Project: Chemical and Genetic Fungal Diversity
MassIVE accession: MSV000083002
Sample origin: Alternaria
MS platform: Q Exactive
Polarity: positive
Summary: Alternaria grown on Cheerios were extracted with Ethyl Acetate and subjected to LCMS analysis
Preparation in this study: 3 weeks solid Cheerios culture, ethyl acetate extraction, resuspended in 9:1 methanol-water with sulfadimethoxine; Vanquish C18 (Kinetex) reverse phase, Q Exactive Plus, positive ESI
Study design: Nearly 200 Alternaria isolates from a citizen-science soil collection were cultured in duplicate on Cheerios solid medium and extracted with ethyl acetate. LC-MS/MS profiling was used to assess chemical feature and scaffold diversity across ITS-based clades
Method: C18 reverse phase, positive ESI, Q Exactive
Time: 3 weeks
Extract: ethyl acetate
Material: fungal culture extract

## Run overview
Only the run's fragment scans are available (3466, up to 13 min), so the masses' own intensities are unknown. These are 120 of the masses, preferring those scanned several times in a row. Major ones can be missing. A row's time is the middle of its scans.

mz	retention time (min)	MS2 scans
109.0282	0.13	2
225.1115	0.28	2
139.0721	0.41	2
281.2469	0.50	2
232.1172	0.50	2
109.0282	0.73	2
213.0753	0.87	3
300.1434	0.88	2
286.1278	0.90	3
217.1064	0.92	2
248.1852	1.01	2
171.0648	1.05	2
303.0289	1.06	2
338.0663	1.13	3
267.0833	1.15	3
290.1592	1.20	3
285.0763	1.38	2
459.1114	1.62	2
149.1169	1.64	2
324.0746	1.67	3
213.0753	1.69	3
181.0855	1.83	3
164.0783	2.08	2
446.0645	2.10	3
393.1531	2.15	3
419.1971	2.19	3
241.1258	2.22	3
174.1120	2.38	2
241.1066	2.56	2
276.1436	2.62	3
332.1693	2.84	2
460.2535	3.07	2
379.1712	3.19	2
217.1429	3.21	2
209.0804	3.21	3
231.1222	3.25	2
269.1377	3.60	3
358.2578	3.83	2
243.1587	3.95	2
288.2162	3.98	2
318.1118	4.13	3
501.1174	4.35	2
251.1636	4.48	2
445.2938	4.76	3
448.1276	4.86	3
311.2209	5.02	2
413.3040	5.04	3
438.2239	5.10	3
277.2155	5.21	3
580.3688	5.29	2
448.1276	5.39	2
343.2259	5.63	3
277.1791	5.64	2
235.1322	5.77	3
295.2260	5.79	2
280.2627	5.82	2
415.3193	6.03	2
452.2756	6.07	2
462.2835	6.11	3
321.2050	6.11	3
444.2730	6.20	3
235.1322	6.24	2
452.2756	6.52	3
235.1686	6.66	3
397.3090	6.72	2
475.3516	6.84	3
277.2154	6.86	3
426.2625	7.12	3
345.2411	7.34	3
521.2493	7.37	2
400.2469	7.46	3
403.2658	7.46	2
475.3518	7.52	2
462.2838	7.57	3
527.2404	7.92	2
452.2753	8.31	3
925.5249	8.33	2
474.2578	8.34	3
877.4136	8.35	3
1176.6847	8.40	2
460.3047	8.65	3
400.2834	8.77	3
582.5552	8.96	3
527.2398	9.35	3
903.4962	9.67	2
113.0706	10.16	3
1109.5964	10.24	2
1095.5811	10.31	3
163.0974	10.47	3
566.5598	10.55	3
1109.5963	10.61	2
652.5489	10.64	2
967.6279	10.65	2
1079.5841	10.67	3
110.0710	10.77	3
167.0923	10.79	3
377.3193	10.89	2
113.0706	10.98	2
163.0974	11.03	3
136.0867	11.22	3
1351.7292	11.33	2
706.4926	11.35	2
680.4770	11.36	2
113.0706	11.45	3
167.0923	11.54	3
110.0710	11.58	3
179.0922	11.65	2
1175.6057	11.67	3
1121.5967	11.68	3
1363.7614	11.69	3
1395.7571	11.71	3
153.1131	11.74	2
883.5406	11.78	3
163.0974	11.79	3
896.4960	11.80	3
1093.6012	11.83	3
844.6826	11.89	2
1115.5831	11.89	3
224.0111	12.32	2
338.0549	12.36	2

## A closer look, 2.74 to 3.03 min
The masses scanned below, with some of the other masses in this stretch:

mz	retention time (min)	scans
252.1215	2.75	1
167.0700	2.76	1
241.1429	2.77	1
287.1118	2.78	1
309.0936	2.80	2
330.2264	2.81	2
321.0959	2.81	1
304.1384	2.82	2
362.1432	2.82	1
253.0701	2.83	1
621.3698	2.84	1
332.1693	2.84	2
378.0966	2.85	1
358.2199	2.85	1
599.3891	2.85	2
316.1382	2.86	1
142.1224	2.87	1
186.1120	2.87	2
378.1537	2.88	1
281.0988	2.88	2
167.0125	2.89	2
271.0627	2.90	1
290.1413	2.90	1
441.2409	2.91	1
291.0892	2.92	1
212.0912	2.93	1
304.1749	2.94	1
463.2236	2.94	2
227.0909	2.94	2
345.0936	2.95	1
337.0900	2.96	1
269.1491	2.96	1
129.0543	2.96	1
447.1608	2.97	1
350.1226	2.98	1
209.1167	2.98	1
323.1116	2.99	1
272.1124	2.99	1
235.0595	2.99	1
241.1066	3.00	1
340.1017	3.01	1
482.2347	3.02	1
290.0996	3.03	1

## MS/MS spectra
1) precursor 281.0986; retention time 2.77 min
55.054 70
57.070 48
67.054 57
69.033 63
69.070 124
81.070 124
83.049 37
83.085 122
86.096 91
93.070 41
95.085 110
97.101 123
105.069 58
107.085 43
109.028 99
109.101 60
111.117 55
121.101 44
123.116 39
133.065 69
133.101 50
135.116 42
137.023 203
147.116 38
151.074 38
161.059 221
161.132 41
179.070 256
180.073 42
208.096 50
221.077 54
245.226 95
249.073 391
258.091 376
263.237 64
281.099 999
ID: Mass differences fit CH4O to 249.073, C2H4O2 to 221.077. By mass alone: 123.116 C9H15+, 121.101 C9H13+, 111.117 C8H15+, 109.101 C8H13+, 109.028 C6H5O2+, 107.085 C8H11+, 105.069 C8H9+, 97.101 C7H13+, 95.085 C7H11+, 93.070 C7H9+, 83.085 C6H11+, 83.049 C5H7O+, 81.070 C6H9+, 69.070 C5H9+, 69.033 C4H5O+, 67.054 C5H7+, 57.070 C4H9+, 55.054 C4H7+. Formula: undetermined. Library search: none.

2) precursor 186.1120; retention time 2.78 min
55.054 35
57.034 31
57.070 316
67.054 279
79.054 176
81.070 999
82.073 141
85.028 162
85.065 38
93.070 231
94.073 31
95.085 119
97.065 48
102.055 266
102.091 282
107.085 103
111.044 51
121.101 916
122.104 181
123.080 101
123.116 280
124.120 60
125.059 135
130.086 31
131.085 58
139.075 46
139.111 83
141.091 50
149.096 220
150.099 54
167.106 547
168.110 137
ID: C9H16NO3+; most likely C9H15NO3 as [M+H]+. No structure assigned. This scan alone may not settle the call.
Assigned peaks:
141.091 = C8H13O2+ (CH3NO lost)
139.075 = C8H11O2+ (CH5NO lost)
125.059 = C7H9O2+ (C2H7NO lost)
123.080 = C8H11O+ (CH5NO2 lost)
111.044 = C6H7O2+ (C3H9NO lost)
107.085 = C8H11+ (CH5NO3 lost)
102.091 = C5H12NO+ (C4H4O2 lost)
102.055 = C4H8NO2+ (C5H8O lost)
97.065 = C6H9O+ (C3H7NO2 lost)
95.085 = C7H11+ (C2H5NO3 lost)
93.070 = C7H9+ (C2H7NO3 lost)
85.028 = C4H5O2+
81.070 = C6H9+
79.054 = C6H7+
67.054 = C5H7+
57.070 = C4H9+
Structure candidates for C9H15NO3 [M+H]+, most likely first:
6% CC(=O)CC(=O)NC(=O)CC(C)C (in silico)
5% 2-methyl-N-(3-oxobutanoyl)butanamide, CCC(C)C(=O)NC(=O)CC(C)=O
4% N-(3-oxobutanoyl)pentanamide, CCCCC(=O)NC(=O)CC(C)=O
85% not listed

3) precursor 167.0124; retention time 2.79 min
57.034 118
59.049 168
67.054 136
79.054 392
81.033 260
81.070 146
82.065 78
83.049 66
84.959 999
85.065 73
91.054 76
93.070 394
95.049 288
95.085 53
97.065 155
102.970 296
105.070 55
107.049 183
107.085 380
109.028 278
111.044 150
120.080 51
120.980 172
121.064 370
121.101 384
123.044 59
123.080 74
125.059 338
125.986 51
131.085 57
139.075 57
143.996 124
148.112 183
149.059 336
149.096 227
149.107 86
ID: Reads as calcium adduct ion (CaC5H7N2O2+). This scan alone may not settle the call.

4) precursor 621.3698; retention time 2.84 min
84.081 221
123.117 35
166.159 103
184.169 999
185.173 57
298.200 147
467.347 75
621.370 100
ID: By mass alone: 166.159 C11H20N+, 84.081 C5H10N+. Formula: undetermined. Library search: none.

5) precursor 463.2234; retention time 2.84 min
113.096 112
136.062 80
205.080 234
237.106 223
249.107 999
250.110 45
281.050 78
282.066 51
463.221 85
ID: By mass alone: 136.062 C5H6N5+, 113.096 C7H13O+. Formula: undetermined. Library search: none.

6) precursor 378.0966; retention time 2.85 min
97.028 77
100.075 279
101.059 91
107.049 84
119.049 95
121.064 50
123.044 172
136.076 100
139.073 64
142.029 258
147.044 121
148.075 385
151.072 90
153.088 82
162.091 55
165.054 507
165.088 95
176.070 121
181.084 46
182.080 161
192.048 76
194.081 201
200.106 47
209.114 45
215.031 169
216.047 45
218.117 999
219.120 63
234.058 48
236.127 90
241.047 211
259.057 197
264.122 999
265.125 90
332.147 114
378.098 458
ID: By mass alone: 136.076 C8H10NO+, 123.044 C7H7O2+, 107.049 C7H7O+, 101.059 C5H9O2+, 100.075 C5H10NO+, 97.028 C5H5O2+. Formula: undetermined. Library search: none.

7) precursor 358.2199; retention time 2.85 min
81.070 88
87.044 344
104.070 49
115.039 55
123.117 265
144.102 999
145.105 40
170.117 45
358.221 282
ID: C18H32NO6+; most likely C18H31NO6 as [M+H]+. No structure assigned.
Assigned peaks:
358.221 = C18H32NO6+ precursor
170.117 = C9H16NO2+
144.102 = C7H14NO2+
123.117 = C9H15+
115.039 = C5H7O3+
104.070 = C4H10NO2+
87.044 = C4H7O2+
81.070 = C6H9+

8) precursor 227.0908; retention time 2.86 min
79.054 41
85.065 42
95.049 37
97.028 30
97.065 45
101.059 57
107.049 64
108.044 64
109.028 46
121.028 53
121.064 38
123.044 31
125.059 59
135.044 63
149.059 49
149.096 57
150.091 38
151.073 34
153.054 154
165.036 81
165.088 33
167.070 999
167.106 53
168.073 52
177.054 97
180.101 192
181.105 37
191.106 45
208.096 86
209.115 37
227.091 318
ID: C11H15O5+; most likely C11H14O5 as [M+H]+. No structure assigned.
Assigned peaks:
227.091 = C11H15O5+ precursor
177.054 = C10H9O3+
167.070 = C9H11O3+ (C2H4O2 lost)
153.054 = C8H9O3+ (C3H6O2 lost)
149.096 = C10H13O+ (CH2O4 lost)
149.059 = C9H9O2+ (C2H6O3 lost)
135.044 = C8H7O2+ (C3H8O3 lost)
125.059 = C7H9O2+
121.028 = C7H5O2+
109.028 = C6H5O2+
107.049 = C7H7O+
101.059 = C5H9O2+
97.065 = C6H9O+
85.065 = C5H9O+
79.054 = C6H7+

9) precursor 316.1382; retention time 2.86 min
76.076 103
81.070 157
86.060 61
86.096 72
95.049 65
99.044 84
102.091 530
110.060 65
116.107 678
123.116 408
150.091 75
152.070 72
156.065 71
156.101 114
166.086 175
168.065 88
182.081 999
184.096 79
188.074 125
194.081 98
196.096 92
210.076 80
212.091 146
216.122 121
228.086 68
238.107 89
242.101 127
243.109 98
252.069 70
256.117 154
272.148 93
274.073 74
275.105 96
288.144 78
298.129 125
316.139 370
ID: The ion is C14H22NO7+.
Assigned peaks:
316.139 = C14H22NO7+ precursor
298.129 = C14H20NO6+ (H2O lost)
288.144 = C13H22NO6+ (CO lost)
272.148 = C13H22NO5+ (CO2 lost)
256.117 = C12H18NO5+ (C2H4O2 lost)
242.101 = C11H16NO5+ (C3H6O2 lost)
238.107 = C12H16NO4+ (C2H6O3 lost)
228.086 = C10H14NO5+ (C4H8O2 lost)
216.122 = C10H18NO4+
212.091 = C10H14NO4+
210.076 = C10H12NO4+
196.096 = C10H14NO3+
194.081 = C10H12NO3+
184.096 = C9H14NO3+
182.081 = C9H12NO3+
168.065 = C8H10NO3+
166.086 = C9H12NO2+
156.101 = C8H14NO2+
156.065 = C7H10NO3+
152.070 = C8H10NO2+
150.091 = C9H12NO+
123.116 = C9H15+
116.107 = C6H14NO+
110.060 = C6H8NO+
102.091 = C5H12NO+
99.044 = C5H7O2+
95.049 = C6H7O+
86.096 = C5H12N+
86.060 = C4H8NO+
81.070 = C6H9+
76.076 = C3H10NO+

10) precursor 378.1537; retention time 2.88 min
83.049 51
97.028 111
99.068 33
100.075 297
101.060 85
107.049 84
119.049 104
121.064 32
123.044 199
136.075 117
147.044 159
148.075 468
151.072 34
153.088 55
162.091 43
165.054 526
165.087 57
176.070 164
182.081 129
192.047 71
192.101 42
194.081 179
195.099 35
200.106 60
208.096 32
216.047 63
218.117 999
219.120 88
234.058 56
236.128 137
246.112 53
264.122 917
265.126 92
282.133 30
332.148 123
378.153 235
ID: The ion is C19H24NO7+.
Assigned peaks:
378.153 = C19H24NO7+ precursor
332.148 = C18H22NO5+ (CH2O2 lost)
264.122 = C14H18NO4+
246.112 = C14H16NO3+
236.128 = C13H18NO3+
218.117 = C13H16NO2+
200.106 = C13H14NO+
194.081 = C10H12NO3+
192.101 = C11H14NO2+
182.081 = C9H12NO3+
176.070 = C10H10NO2+
165.054 = C9H9O3+
162.091 = C10H12NO+
148.075 = C9H10NO+
147.044 = C9H7O2+
136.075 = C8H10NO+
123.044 = C7H7O2+
119.049 = C8H7O+
107.049 = C7H7O+
101.060 = C5H9O2+
100.075 = C5H10NO+
97.028 = C5H5O2+
83.049 = C5H7O+

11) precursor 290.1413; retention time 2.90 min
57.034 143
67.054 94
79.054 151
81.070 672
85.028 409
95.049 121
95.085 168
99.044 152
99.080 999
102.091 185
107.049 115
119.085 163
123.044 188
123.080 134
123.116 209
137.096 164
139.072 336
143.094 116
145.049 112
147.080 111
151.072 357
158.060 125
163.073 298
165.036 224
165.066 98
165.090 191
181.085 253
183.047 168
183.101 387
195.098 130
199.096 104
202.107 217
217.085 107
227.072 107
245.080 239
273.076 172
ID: By mass alone: 145.049 C6H9O4+, 137.096 C9H13O+, 123.116 C9H15+, 123.080 C8H11O+, 119.085 C9H11+, 102.091 C5H12NO+, 99.080 C6H11O+, 99.044 C5H7O2+, 95.085 C7H11+, 95.049 C6H7O+, 85.028 C4H5O2+, 81.070 C6H9+, 79.054 C6H7+, 67.054 C5H7+, 57.034 C3H5O+. Tentative formulas, best first: C13H24NO4S+, score 0.30. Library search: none.

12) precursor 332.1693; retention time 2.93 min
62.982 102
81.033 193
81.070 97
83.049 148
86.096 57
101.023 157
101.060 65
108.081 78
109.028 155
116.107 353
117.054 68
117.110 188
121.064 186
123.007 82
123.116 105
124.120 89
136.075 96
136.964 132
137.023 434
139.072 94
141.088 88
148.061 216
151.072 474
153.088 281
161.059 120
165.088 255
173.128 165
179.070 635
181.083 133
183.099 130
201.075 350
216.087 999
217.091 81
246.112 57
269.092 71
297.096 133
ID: Best ion formula, uncertain: C15H26NO7+. This ion alone may not settle the call.

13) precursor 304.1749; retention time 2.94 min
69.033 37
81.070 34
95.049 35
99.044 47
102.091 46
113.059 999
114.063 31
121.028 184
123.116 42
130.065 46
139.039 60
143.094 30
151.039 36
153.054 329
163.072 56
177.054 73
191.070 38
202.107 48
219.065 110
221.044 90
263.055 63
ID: [M+NH4]+ of C14H22O6; best candidate, uncertain: C=C(C)C(=O)OCCOCCOCCOC(=O)C(=C)C.
Assigned peaks:
202.107 = C9H16NO4+
153.054 = C8H9O3+
139.039 = C7H7O3+
123.116 = C9H15+
121.028 = C7H5O2+
113.059 = C6H9O2+
99.044 = C5H7O2+
Structure candidates for C14H22O6 [M+NH4]+, most likely first:
51% C=C(C)C(=O)OCCOCCOCCOC(=O)C(=C)C
3% 8-[2-(2-methylprop-2-enoyloxy)ethoxy]-8-oxooctanoic acid, C=C(C)C(=O)OCCOC(=O)CCCCCCC(=O)O
3% C=C(C)C(=O)OC(C)OCCOC(C)OC(=O)C(=C)C
43% not listed

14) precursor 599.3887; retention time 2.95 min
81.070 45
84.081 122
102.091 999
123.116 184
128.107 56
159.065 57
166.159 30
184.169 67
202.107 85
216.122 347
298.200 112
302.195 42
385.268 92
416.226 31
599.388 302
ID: Tentative formulas, best first: C31H55N2O9+, score 0.60. If C31H55N2O9+: fragments: 385.268 C20H37N2O5+, 302.195 C15H28NO5+, 298.200 C16H28NO4+, 216.122 C10H18NO4+, 202.107 C9H16NO4+, 184.169 C11H22NO+, 159.065 C7H11O4+, 128.107 C7H14NO+, 123.116 C9H15+, 102.091 C5H12NO+, 84.081 C5H10N+, 81.070 C6H9+. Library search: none.

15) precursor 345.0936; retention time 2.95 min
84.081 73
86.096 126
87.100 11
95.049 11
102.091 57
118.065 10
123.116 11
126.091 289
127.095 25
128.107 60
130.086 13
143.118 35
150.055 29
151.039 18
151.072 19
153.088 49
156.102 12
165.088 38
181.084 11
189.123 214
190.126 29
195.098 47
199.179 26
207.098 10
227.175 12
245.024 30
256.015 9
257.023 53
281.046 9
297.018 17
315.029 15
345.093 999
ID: By mass alone: 143.118 C7H15N2O+, 128.107 C7H14NO+, 126.091 C7H12NO+, 102.091 C5H12NO+, 86.096 C5H12N+, 84.081 C5H10N+. Formula: undetermined. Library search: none.

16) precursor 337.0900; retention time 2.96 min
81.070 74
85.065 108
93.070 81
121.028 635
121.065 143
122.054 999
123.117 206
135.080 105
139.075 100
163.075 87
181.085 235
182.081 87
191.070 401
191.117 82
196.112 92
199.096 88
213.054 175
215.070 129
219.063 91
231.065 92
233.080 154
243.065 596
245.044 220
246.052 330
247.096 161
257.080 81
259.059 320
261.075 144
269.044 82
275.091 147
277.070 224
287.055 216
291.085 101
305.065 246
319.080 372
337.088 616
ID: Mass differences fit H2O to 319.080, CH4O to 305.065, CH2O2 to 291.085, C2H4O2 to 277.070. By mass alone: 135.080 C9H11O+, 123.117 C9H15+, 121.065 C8H9O+, 93.070 C7H9+, 85.065 C5H9O+, 81.070 C6H9+. Formula: undetermined. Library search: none.

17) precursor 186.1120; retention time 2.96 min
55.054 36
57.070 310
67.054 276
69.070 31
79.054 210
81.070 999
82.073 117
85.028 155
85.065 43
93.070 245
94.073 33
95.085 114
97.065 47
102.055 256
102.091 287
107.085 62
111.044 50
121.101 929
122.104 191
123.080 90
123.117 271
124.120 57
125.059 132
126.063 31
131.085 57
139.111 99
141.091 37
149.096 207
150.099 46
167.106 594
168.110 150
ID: C9H16NO3+; most likely C9H15NO3 as [M+H]+. No structure assigned. This scan alone may not settle the call.
Assigned peaks:
125.059 = C7H9O2+ (C2H7NO lost)
123.080 = C8H11O+ (CH5NO2 lost)
111.044 = C6H7O2+ (C3H9NO lost)
107.085 = C8H11+ (CH5NO3 lost)
102.091 = C5H12NO+ (C4H4O2 lost)
102.055 = C4H8NO2+ (C5H8O lost)
97.065 = C6H9O+ (C3H7NO2 lost)
95.085 = C7H11+ (C2H5NO3 lost)
93.070 = C7H9+ (C2H7NO3 lost)
85.065 = C5H9O+
85.028 = C4H5O2+
81.070 = C6H9+
79.054 = C6H7+
67.054 = C5H7+
57.070 = C4H9+
Structure candidates for C9H15NO3 [M+H]+, most likely first:
6% CC(=O)CC(=O)NC(=O)CC(C)C (in silico)
5% 2-methyl-N-(3-oxobutanoyl)butanamide, CCC(C)C(=O)NC(=O)CC(C)=O
4% N-(3-oxobutanoyl)pentanamide, CCCCC(=O)NC(=O)CC(C)=O
85% not listed

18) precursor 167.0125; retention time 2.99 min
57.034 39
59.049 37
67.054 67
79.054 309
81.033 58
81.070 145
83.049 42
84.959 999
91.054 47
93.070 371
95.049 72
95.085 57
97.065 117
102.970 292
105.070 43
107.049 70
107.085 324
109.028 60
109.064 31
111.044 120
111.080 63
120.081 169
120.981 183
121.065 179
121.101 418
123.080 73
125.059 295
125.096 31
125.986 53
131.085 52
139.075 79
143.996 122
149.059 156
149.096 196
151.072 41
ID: Reads as calcium adduct ion (CaC5H7N2O2+). This scan alone may not settle the call.

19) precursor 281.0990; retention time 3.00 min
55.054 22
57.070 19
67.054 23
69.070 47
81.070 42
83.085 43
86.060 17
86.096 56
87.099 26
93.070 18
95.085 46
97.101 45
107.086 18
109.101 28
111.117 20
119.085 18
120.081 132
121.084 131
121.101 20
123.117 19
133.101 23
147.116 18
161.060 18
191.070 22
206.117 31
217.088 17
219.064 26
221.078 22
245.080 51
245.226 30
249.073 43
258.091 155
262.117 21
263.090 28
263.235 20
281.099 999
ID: Mass differences fit CH4O to 249.073, C2H4O2 to 221.078. By mass alone: 123.117 C9H15+, 121.101 C9H13+, 120.081 C8H10N+, 119.085 C9H11+, 111.117 C8H15+, 109.101 C8H13+, 107.086 C8H11+, 97.101 C7H13+, 95.085 C7H11+, 93.070 C7H9+, 86.096 C5H12N+, 86.060 C4H8NO+, 83.085 C6H11+, 81.070 C6H9+, 69.070 C5H9+, 67.054 C5H7+, 57.070 C4H9+, 55.054 C4H7+. Formula: undetermined. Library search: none.

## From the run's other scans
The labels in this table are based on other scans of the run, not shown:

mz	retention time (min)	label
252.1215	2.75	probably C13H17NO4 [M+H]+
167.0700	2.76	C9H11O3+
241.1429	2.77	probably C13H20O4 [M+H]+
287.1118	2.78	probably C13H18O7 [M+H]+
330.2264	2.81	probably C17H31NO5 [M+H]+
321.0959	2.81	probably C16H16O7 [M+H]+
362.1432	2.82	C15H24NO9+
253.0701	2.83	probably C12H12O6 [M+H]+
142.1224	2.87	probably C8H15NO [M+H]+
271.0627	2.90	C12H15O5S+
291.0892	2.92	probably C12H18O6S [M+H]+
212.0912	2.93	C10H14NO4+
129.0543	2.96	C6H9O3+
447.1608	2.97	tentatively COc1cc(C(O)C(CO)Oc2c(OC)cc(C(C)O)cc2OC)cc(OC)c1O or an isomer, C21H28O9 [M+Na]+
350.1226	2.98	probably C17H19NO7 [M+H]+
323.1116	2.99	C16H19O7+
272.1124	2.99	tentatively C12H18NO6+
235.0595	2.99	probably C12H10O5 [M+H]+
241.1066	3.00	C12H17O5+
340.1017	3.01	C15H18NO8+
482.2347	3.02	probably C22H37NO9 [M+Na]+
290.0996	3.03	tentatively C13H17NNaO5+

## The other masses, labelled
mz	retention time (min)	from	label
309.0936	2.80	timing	probably [M+Na]+ of the molecule that gives 287.1118 (C13H18O7)
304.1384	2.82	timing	probably [M+NH4]+ of the molecule that gives 287.1118 (C13H18O7)
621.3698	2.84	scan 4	no label
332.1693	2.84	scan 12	tentatively C15H26NO7+
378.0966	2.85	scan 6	no label
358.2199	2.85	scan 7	probably C18H31NO6 [M+H]+
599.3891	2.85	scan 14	no label
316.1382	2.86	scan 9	C14H22NO7+
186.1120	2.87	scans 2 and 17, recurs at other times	probably C9H15NO3 [M+H]+ (perhaps background, or a peak's tail)
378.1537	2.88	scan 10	C19H24NO7+
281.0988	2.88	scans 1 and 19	no label
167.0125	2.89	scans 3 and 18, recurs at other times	probably a calcium adduct ion (perhaps background, or a peak's tail)
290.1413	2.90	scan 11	no label
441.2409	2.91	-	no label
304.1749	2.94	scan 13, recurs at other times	tentatively C=C(C)C(=O)OCCOCCOCCOC(=O)C(=C)C, C14H22O6 [M+NH4]+, usually a lab contaminant (perhaps background, or a peak's tail)
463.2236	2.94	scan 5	no label
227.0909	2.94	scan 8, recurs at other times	probably C11H14O5 [M+H]+ (perhaps background, or a peak's tail)
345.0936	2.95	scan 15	no label
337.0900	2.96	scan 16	no label
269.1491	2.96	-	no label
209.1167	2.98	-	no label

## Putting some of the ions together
- At 2.78 min, 3 masses probably come from one molecule, C13H18O7: 287.1118 [M+H]+, 309.0936 [M+Na]+ and 304.1384 [M+NH4]+.